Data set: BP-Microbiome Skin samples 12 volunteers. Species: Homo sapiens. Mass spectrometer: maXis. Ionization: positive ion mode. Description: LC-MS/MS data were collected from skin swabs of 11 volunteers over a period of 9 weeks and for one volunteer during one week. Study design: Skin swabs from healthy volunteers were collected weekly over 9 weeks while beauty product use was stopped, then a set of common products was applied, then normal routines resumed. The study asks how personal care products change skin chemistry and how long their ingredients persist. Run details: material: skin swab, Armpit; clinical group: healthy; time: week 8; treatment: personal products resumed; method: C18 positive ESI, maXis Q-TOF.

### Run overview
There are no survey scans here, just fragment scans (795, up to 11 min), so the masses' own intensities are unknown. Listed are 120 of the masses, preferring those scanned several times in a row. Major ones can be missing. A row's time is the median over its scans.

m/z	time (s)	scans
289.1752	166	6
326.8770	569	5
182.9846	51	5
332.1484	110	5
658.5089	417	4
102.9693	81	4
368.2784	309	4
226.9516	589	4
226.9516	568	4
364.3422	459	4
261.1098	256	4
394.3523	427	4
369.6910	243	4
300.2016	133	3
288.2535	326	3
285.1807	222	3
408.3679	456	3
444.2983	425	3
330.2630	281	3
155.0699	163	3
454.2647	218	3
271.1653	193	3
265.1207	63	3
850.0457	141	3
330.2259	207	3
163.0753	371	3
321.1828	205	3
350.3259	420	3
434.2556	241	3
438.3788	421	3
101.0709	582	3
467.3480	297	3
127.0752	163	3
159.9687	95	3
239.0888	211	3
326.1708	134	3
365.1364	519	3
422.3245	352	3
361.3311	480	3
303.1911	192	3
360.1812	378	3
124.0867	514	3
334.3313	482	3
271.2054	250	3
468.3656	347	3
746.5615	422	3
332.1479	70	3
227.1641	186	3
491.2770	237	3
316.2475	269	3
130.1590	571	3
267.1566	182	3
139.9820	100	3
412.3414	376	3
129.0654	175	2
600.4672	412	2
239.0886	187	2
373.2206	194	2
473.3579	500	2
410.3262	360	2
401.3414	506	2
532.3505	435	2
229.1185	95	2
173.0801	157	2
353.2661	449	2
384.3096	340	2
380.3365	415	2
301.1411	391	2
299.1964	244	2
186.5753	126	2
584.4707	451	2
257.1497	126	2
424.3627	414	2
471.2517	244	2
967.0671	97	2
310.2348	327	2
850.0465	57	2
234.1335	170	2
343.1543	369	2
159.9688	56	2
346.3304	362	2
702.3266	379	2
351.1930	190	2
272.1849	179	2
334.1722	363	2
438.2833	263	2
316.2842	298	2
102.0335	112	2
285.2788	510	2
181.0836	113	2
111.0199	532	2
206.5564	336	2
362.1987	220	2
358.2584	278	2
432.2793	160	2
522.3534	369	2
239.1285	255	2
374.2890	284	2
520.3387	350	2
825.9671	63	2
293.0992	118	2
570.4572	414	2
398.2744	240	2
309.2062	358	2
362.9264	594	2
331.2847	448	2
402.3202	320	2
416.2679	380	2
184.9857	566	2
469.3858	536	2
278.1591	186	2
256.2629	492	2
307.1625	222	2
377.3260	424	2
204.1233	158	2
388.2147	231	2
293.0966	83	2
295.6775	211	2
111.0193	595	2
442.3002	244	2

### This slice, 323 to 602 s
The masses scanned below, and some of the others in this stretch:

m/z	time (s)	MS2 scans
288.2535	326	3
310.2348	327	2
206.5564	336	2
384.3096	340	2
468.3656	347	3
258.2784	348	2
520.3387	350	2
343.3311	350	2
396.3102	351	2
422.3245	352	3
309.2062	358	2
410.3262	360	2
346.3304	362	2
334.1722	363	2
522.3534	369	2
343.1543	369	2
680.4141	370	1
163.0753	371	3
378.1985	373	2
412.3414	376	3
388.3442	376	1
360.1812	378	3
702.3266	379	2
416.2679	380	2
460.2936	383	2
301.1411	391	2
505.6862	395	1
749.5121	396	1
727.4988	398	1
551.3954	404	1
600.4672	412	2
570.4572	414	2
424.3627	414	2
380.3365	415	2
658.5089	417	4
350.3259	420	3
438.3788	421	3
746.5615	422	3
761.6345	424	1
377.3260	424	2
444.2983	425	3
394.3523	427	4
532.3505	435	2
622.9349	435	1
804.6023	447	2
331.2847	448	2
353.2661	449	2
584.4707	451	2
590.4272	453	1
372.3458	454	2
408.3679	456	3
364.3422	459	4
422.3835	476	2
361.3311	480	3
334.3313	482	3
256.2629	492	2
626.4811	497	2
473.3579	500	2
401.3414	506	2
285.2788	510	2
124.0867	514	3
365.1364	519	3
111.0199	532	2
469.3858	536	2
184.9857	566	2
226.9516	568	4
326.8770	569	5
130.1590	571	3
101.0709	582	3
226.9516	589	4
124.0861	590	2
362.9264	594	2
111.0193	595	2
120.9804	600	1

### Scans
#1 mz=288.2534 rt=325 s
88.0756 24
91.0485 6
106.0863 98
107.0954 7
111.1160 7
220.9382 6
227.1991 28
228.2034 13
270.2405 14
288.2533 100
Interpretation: Lauryl diethanolamide, CCCCCCCCCCCC(=O)N(CCO)CCO or a close isomer (C16H33NO3, [M+H]+). Confidence 0.93. Class: Fatty Acyls.
Peaks:
88.0756 C4H10NO+
106.0863 C4H12NO2+ loss of C12H22O
111.1160 C8H15+ loss of C8H19NO3
227.1991 C14H27O2+ loss of C2H7NO
270.2405 C16H32NO2+ loss of H2O
288.2533 precursor
Candidates for C16H33NO3 [M+H]+, with the chance of each:
Lauryl diethanolamide, CCCCCCCCCCCC(=O)N(CCO)CCO 0.15
other 0.85

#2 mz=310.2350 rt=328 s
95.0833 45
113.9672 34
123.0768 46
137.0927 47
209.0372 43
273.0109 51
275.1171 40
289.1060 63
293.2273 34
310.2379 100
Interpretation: Comes out with scan 1, and the two masses fit one molecule, C16H33NO3, as [M+H]+ there and [M+Na]+ here. So this ion is probably C16H33NNaO3+.

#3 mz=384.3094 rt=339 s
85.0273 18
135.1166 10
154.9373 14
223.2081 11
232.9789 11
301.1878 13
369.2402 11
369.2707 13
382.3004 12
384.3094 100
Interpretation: Ion formula probably C22H42NO4+. A better scan would help confirm this.

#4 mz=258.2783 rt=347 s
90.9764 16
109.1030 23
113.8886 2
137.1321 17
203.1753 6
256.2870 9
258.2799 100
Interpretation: Ion formula probably C16H36NO+. A better scan would help confirm this.

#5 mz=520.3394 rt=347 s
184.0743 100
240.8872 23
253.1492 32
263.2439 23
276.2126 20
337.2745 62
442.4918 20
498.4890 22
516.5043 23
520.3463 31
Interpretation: Ion formula probably C26H51NO7P+. Much of the strong signal is not assigned to this ion.

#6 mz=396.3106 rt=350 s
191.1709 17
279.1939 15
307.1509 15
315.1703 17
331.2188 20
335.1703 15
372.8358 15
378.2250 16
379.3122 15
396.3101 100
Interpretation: Ion formula probably C23H42NO4+. A better scan would help confirm this. Much of the strong signal is not assigned to this ion.

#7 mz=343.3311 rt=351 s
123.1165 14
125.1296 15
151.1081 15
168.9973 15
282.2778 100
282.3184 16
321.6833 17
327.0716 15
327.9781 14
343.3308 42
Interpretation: Ion formula probably C20H43N2O2+. A better scan would help confirm this. Much of the strong signal is not assigned to this ion.

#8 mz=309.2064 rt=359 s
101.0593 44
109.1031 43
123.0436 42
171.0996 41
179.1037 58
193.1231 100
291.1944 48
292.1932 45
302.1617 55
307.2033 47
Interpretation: Ion formula probably C18H29O4+. A better scan would help confirm this. Much of the strong signal is not assigned to this ion.

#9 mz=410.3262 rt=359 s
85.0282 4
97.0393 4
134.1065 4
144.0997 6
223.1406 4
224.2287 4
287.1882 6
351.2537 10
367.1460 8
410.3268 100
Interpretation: Ion formula probably C24H44NO4+. A better scan would help confirm this.

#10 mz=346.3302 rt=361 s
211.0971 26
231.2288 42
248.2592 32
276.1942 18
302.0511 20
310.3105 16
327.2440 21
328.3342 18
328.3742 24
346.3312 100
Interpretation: Ion formula C20H44NO3+; adduct and structure open. A better scan would help confirm this. Much of the strong signal is not assigned to this ion.

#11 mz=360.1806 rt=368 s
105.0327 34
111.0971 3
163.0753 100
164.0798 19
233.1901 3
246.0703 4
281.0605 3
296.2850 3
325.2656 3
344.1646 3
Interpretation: Ion formula C20H26NO5+; adduct and structure open. A better scan would help confirm this. Confidence 0.91.
Peaks:
105.0327 C7H5O+
163.0753 C10H11O2+ loss of C10H15NO3

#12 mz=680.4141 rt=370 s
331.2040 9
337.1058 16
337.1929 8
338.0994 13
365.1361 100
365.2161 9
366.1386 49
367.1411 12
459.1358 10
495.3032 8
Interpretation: Tentative formulas, best first: C33H63NO11P+, score 0.10.

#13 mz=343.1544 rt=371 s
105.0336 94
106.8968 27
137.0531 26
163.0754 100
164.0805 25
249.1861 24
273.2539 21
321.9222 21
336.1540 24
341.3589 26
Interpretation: [M+H]+ of C20H22O5; a weak lead is Di(propylene glycol) dibenzoate, CC(COCC(C)OC(=O)c1ccccc1)OC(=O)c1ccccc1 or something close to it. Much of the strong signal is not assigned to this ion.

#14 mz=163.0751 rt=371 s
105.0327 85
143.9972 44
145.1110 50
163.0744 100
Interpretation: C10H11O2+; most likely C10H10O2 as [M+H]+. No structure assigned.

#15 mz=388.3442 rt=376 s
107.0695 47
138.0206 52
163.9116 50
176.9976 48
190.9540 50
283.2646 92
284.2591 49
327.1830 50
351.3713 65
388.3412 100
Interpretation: Ion formula probably C22H46NO4+. A better scan would help confirm this. Much of the strong signal is not assigned to this ion.

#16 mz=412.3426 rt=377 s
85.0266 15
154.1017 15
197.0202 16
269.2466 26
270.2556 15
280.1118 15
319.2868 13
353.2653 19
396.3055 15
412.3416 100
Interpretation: Ion formula probably C24H46NO4+.

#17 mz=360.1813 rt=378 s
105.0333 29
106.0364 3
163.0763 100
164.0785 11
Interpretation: Tentatively Di(propylene glycol) dibenzoate, CC(COCC(C)OC(=O)c1ccccc1)OC(=O)c1ccccc1 (C20H22O5, [M+NH4]+). Confidence 0.63. Class: Benzene and substituted derivatives.
Peaks:
105.0333 C7H5O+
163.0763 C10H11O2+ loss of C10H15NO3
Candidates for C20H22O5 [M+NH4]+, with the chance of each:
Di(propylene glycol) dibenzoate, CC(COCC(C)OC(=O)c1ccccc1)OC(=O)c1ccccc1 0.63
2-(2-benzoyloxypropoxy)propyl benzoate, CC(COC(=O)c1ccccc1)OCC(C)OC(=O)c1ccccc1 0.14
2-(1-benzoyloxypropan-2-yloxy)propyl benzoate, CC(COC(=O)c1ccccc1)OC(C)COC(=O)c1ccccc1 0.06
3-(3-benzoyloxypropoxy)propyl benzoate, O=C(OCCCOCCCOC(=O)c1ccccc1)c1ccccc1 0.04
other 0.13

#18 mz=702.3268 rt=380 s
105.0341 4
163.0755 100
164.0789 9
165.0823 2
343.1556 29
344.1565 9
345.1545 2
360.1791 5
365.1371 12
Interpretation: Comes out with scan 17, and the two masses fit one molecule, C20H22O5, as [M+NH4]+ there and [2M+NH4]+ here. The ion is then C40H48NO10+.
Peaks:
105.0341 C7H5O+
163.0755 C10H11O2+
343.1556 C20H23O5+
360.1791 C20H26NO5+
365.1371 C22H21O5+

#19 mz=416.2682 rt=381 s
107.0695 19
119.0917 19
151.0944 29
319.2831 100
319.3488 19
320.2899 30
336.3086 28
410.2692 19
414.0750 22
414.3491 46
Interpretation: Ion formula C18H42NO7S+; adduct and structure open. A better scan would help confirm this. Much of the strong signal is not assigned to this ion.

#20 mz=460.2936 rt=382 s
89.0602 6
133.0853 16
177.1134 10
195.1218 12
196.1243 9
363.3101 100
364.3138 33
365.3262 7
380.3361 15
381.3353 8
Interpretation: [M+NH4]+ of C20H42O8S; a weak lead is CCCCCCCCCCCCOCCOCCOCCOCCOS(=O)(=O)O or something close to it. Confidence 0.58. Class: Organic sulfuric acids and derivatives.
Peaks:
89.0602 C4H9O2+
133.0853 C6H13O3+
177.1134 C8H17O4+
363.3101 C20H43O5+ loss of H3NO3S

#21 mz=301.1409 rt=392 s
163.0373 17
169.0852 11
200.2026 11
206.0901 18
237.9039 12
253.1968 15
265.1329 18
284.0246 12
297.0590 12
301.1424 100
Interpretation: Ion formula probably C16H22NaO4+. A better scan would help confirm this.

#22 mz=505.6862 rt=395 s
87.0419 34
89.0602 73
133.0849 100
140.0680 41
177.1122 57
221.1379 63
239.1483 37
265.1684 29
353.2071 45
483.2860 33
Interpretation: Fragments with one fitting formula: 89.0602 C4H9O2+. Commonly read as 89.0602 (polyethylene glycol unit), though other structures fit.

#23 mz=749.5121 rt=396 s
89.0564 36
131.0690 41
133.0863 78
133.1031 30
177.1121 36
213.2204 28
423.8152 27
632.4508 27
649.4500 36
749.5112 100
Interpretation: Unknown.

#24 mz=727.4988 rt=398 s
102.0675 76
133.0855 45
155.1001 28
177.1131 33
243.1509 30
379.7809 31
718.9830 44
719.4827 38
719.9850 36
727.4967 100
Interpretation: No annotation.

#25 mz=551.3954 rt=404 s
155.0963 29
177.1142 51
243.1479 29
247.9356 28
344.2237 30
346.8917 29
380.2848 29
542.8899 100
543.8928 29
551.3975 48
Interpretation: Unknown.

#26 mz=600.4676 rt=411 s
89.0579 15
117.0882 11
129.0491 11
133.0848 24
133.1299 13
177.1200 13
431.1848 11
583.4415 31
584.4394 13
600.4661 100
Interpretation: Ion formula C30H66NO10+; adduct and structure open. A better scan would help confirm this.

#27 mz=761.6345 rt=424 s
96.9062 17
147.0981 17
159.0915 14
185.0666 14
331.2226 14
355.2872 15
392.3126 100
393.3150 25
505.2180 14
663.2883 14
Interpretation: Ion formula probably C44H86N2NaO6+. This ion alone may not settle the call.

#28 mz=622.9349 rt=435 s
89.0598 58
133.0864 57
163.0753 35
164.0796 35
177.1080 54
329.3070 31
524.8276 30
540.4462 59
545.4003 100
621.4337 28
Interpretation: Fragments with one fitting formula: 89.0598 C4H9O2+. Commonly read as 89.0598 (polyethylene glycol unit), though other structures fit.

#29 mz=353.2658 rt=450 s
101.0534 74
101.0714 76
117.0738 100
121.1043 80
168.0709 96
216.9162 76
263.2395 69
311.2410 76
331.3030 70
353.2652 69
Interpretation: Ion formula C19H38NaO4+; adduct and structure open. This ion alone may not settle the call. Much of the strong signal is not assigned to this ion.

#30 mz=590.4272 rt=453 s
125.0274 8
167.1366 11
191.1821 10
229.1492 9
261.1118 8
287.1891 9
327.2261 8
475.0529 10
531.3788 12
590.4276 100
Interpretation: Ion formula probably C31H60NO9+. The call may need more than this one scan.

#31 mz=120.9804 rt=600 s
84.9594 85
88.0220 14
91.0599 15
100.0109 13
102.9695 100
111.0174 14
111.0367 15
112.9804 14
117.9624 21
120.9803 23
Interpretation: Reads as inorganic or metal-containing ion. A better scan would help confirm this. Confidence 0.74.

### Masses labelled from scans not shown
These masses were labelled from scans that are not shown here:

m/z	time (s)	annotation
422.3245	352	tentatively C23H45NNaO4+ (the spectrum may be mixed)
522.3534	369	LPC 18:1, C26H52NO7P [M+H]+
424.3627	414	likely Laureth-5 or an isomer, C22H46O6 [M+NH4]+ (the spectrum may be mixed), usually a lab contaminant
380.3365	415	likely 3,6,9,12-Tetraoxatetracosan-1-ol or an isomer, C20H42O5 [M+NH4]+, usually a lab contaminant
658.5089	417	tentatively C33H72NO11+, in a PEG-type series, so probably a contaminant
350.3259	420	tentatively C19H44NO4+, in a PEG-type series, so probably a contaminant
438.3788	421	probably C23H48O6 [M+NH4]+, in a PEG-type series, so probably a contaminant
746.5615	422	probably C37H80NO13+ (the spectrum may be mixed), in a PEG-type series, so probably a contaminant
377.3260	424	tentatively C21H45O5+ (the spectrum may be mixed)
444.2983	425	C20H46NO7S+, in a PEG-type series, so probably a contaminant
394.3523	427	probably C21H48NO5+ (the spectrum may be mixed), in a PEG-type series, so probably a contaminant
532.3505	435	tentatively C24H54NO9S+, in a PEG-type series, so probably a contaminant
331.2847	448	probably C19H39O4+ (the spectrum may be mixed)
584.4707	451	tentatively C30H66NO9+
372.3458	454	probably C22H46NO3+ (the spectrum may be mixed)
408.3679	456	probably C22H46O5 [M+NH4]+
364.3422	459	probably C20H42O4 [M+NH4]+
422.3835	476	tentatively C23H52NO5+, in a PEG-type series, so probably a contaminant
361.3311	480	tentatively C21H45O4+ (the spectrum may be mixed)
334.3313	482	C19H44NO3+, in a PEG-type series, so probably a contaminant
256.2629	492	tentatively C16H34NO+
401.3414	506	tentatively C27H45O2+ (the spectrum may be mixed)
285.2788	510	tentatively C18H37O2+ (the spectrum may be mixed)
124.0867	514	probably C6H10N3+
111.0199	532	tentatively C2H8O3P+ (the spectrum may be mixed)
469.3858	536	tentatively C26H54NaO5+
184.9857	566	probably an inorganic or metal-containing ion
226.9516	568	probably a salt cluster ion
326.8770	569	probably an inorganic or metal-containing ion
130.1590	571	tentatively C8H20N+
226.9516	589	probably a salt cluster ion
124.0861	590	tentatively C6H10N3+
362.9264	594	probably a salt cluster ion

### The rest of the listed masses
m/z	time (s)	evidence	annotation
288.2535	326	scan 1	Lauryl diethanolamide or an isomer, C16H33NO3 [M+H]+, usually a lab contaminant
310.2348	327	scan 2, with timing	probably [M+Na]+ of the molecule that gives 288.2535 (Lauryl diethanolamide or an isomer), usually a lab contaminant
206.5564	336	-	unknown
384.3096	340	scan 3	tentatively C22H42NO4+
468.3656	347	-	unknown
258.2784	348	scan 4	tentatively C16H36NO+
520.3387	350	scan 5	tentatively C26H51NO7P+ (the spectrum may be mixed)
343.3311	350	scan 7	tentatively C20H43N2O2+ (the spectrum may be mixed)
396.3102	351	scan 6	tentatively C23H42NO4+ (the spectrum may be mixed)
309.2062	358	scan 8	tentatively C18H29O4+ (the spectrum may be mixed)
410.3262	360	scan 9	tentatively C24H44NO4+
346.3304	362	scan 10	probably C20H44NO3+ (the spectrum may be mixed)
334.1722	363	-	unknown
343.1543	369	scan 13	tentatively Di(propylene glycol) dibenzoate or an isomer, C20H22O5 [M+H]+ (the spectrum may be mixed), usually a lab contaminant
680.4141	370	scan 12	unknown
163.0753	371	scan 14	probably C10H10O2 [M+H]+
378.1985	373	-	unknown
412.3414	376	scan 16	tentatively C24H46NO4+
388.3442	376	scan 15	tentatively C22H46NO4+ (the spectrum may be mixed)
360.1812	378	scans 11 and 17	tentatively Di(propylene glycol) dibenzoate, C20H22O5 [M+NH4]+, usually a lab contaminant
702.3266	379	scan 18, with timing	probably [2M+NH4]+ of the molecule that gives 360.1812 (tentatively Di(propylene glycol) dibenzoate), usually a lab contaminant
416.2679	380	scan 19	probably C18H42NO7S+ (the spectrum may be mixed)
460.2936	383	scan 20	tentatively CCCCCCCCCCCCOCCOCCOCCOCCOS(=O)(=O)O or an isomer, C20H42O8S [M+NH4]+, usually a lab contaminant
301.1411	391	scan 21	tentatively C16H22NaO4+
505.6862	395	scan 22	unknown
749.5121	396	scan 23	unknown
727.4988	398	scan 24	unknown
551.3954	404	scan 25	unknown
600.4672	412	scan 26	probably C30H66NO10+
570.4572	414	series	likely an ethoxylated polymer, one of a series 44.026 Da apart in neutral mass
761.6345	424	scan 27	tentatively C44H86N2NaO6+
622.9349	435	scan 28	unknown
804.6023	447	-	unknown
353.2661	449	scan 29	probably C19H38NaO4+ (the spectrum may be mixed)
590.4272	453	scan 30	tentatively C31H60NO9+
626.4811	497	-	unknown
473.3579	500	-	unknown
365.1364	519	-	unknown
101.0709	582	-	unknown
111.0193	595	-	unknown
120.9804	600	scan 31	probably an inorganic or metal-containing ion

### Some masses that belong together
- At 326 s, 2 masses probably come from one molecule, Lauryl diethanolamide or an isomer (C16H33NO3), usually a lab contaminant: 288.2535 [M+H]+ and 310.2348 [M+Na]+.
- At 378 s, 2 masses probably come from one molecule, tentatively Di(propylene glycol) dibenzoate (C20H22O5), usually a lab contaminant: 360.1812 [M+NH4]+ and 702.3266 [2M+NH4]+.